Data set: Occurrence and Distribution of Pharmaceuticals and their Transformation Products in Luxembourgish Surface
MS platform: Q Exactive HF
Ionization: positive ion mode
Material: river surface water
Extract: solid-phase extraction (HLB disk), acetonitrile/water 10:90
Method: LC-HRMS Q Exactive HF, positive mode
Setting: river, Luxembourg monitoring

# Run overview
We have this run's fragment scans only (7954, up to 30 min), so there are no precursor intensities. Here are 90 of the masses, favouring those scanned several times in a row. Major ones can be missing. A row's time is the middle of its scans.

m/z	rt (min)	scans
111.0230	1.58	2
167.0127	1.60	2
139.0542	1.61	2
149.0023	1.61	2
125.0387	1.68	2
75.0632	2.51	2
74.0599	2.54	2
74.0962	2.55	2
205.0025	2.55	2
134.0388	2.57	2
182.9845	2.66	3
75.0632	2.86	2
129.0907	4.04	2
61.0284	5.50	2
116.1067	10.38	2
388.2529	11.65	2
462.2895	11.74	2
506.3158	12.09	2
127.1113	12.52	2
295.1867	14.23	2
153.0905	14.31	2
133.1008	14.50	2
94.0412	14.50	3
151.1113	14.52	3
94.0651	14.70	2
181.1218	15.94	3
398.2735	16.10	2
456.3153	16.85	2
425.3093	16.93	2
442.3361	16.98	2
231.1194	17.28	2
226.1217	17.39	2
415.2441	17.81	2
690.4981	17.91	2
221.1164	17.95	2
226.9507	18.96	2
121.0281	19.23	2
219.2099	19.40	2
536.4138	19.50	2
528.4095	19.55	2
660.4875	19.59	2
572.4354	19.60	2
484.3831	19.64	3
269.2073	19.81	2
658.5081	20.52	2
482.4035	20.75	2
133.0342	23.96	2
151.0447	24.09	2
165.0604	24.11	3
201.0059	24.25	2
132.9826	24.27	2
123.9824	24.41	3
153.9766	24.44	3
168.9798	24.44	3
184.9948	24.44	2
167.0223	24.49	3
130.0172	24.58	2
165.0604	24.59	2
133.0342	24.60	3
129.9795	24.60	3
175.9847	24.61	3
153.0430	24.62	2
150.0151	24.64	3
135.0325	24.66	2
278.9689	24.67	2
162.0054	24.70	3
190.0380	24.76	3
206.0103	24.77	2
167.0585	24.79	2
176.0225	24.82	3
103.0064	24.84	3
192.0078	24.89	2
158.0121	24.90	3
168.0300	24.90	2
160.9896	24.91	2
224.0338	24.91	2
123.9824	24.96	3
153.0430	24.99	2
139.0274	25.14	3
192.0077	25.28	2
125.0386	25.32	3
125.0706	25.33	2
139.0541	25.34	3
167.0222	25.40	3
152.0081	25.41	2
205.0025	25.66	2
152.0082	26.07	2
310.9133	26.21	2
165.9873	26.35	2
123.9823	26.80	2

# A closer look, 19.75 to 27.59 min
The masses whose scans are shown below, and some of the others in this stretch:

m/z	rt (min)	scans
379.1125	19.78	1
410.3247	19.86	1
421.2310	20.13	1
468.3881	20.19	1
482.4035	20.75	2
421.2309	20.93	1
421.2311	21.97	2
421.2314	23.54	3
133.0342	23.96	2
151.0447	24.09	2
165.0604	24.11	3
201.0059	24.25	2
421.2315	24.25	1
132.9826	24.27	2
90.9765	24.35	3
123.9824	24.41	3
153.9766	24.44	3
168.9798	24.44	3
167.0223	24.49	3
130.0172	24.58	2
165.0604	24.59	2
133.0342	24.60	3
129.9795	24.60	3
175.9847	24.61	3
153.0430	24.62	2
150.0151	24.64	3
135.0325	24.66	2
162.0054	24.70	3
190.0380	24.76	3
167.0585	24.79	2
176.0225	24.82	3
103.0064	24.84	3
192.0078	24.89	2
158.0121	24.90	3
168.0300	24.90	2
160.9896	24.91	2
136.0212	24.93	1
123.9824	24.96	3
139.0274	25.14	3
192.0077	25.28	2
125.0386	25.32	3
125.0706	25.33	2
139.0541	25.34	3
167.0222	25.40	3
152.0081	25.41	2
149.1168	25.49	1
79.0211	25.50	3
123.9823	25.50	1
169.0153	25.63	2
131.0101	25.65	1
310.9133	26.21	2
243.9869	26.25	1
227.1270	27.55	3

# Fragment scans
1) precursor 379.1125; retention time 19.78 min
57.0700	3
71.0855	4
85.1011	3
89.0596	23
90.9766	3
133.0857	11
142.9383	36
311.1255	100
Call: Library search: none. No formula scored well. Low-mass fragments fit 133.0857 C6H13O3+, 89.0596 C4H9O2+. Commonly read as 89.0596 (polyethylene glycol unit), though other structures fit.

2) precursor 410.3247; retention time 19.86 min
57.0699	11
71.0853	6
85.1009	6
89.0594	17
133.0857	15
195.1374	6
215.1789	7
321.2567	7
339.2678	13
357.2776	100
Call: Likely Deoxycholic acid, CC(CCC(=O)O)C1CCC2C3CCC4CC(O)CCC4(C)C3CC(O)C12C or a close isomer (C24H40O4, [M+NH4]+).
Assigned peaks:
357.2776 = C24H37O2+ (2 H2O + NH3 lost)
339.2678 = C24H35O+
321.2567 = C24H33+
215.1789 = C16H23+
195.1374 = C12H19O2+
85.1009 = C6H13+
71.0853 = C5H11+
57.0699 = C4H9+
Possible structures for C24H40O4 [M+NH4]+ (probability):
Deoxycholic acid, CC(CCC(=O)O)C1CCC2C3CCC4CC(O)CCC4(C)C3CC(O)C12C 0.17
CC1CCC2(C)C(C1)CC(O)C1C3CCC(C(C)CCC(=O)O)C3C(O)CC12 0.12
Hyodeoxycholic acid, CC(CCC(=O)O)C1CCC2C3CC(O)C4CC(O)CCC4(C)C3CCC12C 0.11
CC(CCC(=O)O)C1CCC2C3CCC4CC(O)CCC4(C)C3C(O)CC12C 0.10
11beta,12beta-Dihydroxy-5beta-cholan-24-oic Acid, CC(CCC(=O)O)C1CCC2C3CCC4CCCCC4(C)C3C(O)C(O)C12C 0.08
none of these 0.42

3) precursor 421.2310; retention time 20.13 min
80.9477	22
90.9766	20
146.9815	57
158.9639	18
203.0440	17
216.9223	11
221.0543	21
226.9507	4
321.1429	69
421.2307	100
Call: [M+Na]+ of C18H39O7P, probably Tri(butoxyethyl)phosphate, CCCCOCCOP(=O)(OCCOCCCC)OCCOCCCC. Another ion of the same compound would help confirm this.
Assigned peaks:
421.2307 = precursor
321.1429 = C12H27NaO6P+ (C6H12O lost)
221.0543 = C6H15NaO5P+
203.0440 = C6H13NaO4P+
146.9815 = C2H5NaO4P+

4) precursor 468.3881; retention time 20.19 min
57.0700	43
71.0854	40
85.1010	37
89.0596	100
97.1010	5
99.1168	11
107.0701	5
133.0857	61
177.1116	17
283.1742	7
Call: [M+NH4]+ of C24H50O7; a weak lead is Hexaethylene glycol monododecyl ether, CCCCCCCCCCCCOCCOCCOCCOCCOCCOCCO or something close to it.
Assigned peaks:
283.1742 = C12H27O7+ (C12H27N lost)
107.0701 = C4H11O3+
99.1168 = C7H15+
97.1010 = C7H13+
85.1010 = C6H13+
71.0854 = C5H11+
57.0700 = C4H9+

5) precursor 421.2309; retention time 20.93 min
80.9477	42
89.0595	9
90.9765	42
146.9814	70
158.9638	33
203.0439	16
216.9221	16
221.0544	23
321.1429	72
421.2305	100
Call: Likely Tri(butoxyethyl)phosphate, CCCCOCCOP(=O)(OCCOCCCC)OCCOCCCC or a close isomer (C18H39O7P, [M+Na]+).
Assigned peaks:
421.2305 = precursor
321.1429 = C12H27NaO6P+ (C6H12O lost)
221.0544 = C6H15NaO5P+
203.0439 = C6H13NaO4P+
146.9814 = C2H5NaO4P+
89.0595 = C4H9O2+
Possible structures for C18H39O7P [M+Na]+ (probability):
Tri(butoxyethyl)phosphate, CCCCOCCOP(=O)(OCCOCCCC)OCCOCCCC 0.44
none of these 0.56

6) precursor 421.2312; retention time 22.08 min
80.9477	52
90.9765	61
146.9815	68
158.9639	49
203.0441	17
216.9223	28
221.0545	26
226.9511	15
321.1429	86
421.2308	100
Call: Likely Tri(butoxyethyl)phosphate, CCCCOCCOP(=O)(OCCOCCCC)OCCOCCCC or a close isomer (C18H39O7P, [M+Na]+).

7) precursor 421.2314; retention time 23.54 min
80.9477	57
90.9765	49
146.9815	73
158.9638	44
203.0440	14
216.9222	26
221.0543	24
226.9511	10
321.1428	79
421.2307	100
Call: [M+Na]+ of C18H39O7P; best candidate, uncertain: Tri(butoxyethyl)phosphate, CCCCOCCOP(=O)(OCCOCCCC)OCCOCCCC.
Assigned peaks:
421.2307 = precursor
321.1428 = C12H27NaO6P+ (C6H12O lost)
221.0543 = C6H15NaO5P+
203.0440 = C6H13NaO4P+
146.9815 = C2H5NaO4P+
Possible structures for C18H39O7P [M+Na]+ (probability):
Tri(butoxyethyl)phosphate, CCCCOCCOP(=O)(OCCOCCCC)OCCOCCCC 0.50
none of these 0.50

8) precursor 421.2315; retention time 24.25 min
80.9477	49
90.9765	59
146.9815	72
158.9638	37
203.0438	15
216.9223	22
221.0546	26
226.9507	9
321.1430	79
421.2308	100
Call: [M+Na]+ of C18H39O7P; best candidate, uncertain: Tri(butoxyethyl)phosphate, CCCCOCCOP(=O)(OCCOCCCC)OCCOCCCC. Likely class: Organic phosphoric acids and derivatives.
Assigned peaks:
421.2308 = precursor
321.1430 = C12H27NaO6P+ (C6H12O lost)
221.0546 = C6H15NaO5P+
203.0438 = C6H13NaO4P+
146.9815 = C2H5NaO4P+
Possible structures for C18H39O7P [M+Na]+ (probability):
Tri(butoxyethyl)phosphate, CCCCOCCOP(=O)(OCCOCCCC)OCCOCCCC 0.50
none of these 0.50

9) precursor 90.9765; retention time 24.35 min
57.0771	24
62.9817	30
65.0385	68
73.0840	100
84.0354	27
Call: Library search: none. No formula scored well. Mass differences fit CO to 62.9817.

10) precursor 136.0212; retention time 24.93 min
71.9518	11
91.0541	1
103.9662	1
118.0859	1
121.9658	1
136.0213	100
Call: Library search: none. No formula scored well.

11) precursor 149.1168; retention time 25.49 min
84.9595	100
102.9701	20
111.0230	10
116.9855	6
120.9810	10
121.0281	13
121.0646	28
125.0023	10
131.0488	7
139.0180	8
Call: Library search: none. No formula scored well.

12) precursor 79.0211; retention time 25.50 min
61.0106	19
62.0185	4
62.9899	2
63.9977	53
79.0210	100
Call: C2H6OS, seen as [M+H]+; assigned to Dimethyl sulfoxide, C[S+](C)[O-].
Assigned peaks:
79.0210 = precursor
61.0106 = C2H5S+ (H2O lost)
Possible structures for C2H6OS [M+H]+ (probability):
Dimethyl sulfoxide, C[S+](C)[O-] 0.90
none of these 0.10

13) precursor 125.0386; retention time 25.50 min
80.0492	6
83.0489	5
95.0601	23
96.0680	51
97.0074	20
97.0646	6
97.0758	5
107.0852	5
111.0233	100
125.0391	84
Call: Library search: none. No formula scored well. Mass differences fit C2H4 to 97.0074.

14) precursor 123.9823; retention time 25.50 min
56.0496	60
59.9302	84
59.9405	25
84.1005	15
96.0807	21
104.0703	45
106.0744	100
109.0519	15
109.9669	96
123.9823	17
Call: Likely inorganic or metal-containing ion. A better scan would help confirm this.

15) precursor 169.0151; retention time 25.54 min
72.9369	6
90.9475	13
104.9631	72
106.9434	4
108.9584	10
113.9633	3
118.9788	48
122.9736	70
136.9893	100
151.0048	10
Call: Reads as iron adduct ion (FeC3H13O4+).

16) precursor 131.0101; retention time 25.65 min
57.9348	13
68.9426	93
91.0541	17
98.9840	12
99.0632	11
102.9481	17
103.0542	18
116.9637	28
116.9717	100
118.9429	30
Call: Likely inorganic or metal-containing ion.

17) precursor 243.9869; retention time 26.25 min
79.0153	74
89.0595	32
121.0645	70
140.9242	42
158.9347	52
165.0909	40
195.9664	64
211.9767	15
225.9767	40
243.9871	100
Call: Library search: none. No formula scored well. Mass differences fit H2O to 225.9767.

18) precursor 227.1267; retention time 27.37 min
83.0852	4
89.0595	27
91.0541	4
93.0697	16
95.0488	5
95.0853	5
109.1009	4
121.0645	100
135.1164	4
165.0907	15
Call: Ion C12H19O4+, likely [M+H]+ of C12H18O4; structure open.
Assigned peaks:
165.0907 = C10H13O2+ (C2H6O2 lost)
135.1164 = C10H15+ (C2H4O4 lost)
121.0645 = C8H9O+ (C4H10O3 lost)
95.0853 = C7H11+ (C5H8O4 lost)
95.0488 = C6H7O+ (C6H12O3 lost)
93.0697 = C7H9+ (C5H10O4 lost)
91.0541 = C7H7+ (C5H12O4 lost)
89.0595 = C4H9O2+ (C8H10O2 lost)
Possible structures for C12H18O4 [M+H]+ (probability):
2-[2-(2-phenoxyethoxy)ethoxy]ethanol, OCCOCCOCCOc1ccccc1 0.29
none of these 0.71

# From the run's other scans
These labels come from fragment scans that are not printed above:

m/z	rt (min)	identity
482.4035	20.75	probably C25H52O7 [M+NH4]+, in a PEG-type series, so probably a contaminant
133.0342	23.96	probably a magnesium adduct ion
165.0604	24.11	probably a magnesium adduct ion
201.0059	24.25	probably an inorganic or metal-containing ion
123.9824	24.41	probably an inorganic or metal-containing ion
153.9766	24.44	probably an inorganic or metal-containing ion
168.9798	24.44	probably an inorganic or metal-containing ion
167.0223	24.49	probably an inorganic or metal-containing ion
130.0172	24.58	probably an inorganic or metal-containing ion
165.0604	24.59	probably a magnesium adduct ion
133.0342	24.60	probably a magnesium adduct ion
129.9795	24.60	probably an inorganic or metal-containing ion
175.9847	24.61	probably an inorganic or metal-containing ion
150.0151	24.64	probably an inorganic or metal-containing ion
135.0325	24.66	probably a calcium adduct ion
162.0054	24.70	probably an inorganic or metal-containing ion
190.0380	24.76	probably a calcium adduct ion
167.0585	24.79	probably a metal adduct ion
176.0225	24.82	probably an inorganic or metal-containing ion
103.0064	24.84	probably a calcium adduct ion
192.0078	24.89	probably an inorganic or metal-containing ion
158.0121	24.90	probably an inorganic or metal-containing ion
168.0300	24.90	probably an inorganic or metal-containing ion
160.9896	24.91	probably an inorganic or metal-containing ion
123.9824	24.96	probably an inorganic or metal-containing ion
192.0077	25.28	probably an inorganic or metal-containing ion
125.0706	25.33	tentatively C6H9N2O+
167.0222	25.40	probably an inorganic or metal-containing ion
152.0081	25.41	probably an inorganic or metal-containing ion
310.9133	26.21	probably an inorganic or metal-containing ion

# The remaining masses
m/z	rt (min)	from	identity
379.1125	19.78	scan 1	no label
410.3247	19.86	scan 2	likely Deoxycholic acid or an isomer, C24H40O4 [M+NH4]+
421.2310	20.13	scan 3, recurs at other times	likely Tri(butoxyethyl)phosphate, C18H39O7P [M+Na]+, usually a lab contaminant (perhaps background, or a peak's tail)
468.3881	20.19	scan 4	tentatively Hexaethylene glycol monododecyl ether or an isomer, C24H50O7 [M+NH4]+, usually a lab contaminant
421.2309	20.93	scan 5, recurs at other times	likely Tri(butoxyethyl)phosphate or an isomer, C18H39O7P [M+Na]+, usually a lab contaminant (perhaps background, or a peak's tail)
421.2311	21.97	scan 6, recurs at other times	likely Tri(butoxyethyl)phosphate or an isomer, C18H39O7P [M+Na]+, usually a lab contaminant (perhaps background, or a peak's tail)
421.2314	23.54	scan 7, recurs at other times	tentatively Tri(butoxyethyl)phosphate, C18H39O7P [M+Na]+, usually a lab contaminant (perhaps background, or a peak's tail)
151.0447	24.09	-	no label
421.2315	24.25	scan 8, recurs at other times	tentatively Tri(butoxyethyl)phosphate, C18H39O7P [M+Na]+, usually a lab contaminant (perhaps background, or a peak's tail)
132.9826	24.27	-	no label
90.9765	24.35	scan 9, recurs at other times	no label (perhaps background, or a peak's tail)
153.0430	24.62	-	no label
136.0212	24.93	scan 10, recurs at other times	no label (perhaps background, or a peak's tail)
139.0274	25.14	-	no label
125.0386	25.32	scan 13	no label
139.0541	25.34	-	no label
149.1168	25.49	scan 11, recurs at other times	no label (perhaps background, or a peak's tail)
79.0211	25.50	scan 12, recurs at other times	Dimethyl sulfoxide, C2H6OS [M+H]+, usually a lab contaminant (perhaps background, or a peak's tail)
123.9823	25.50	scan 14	probably an inorganic or metal-containing ion
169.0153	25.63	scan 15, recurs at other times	probably an iron adduct ion (perhaps background, or a peak's tail)
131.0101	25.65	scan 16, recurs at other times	probably an inorganic or metal-containing ion (perhaps background, or a peak's tail)
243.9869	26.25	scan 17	no label
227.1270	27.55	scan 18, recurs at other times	probably C12H18O4 [M+H]+ (perhaps background, or a peak's tail)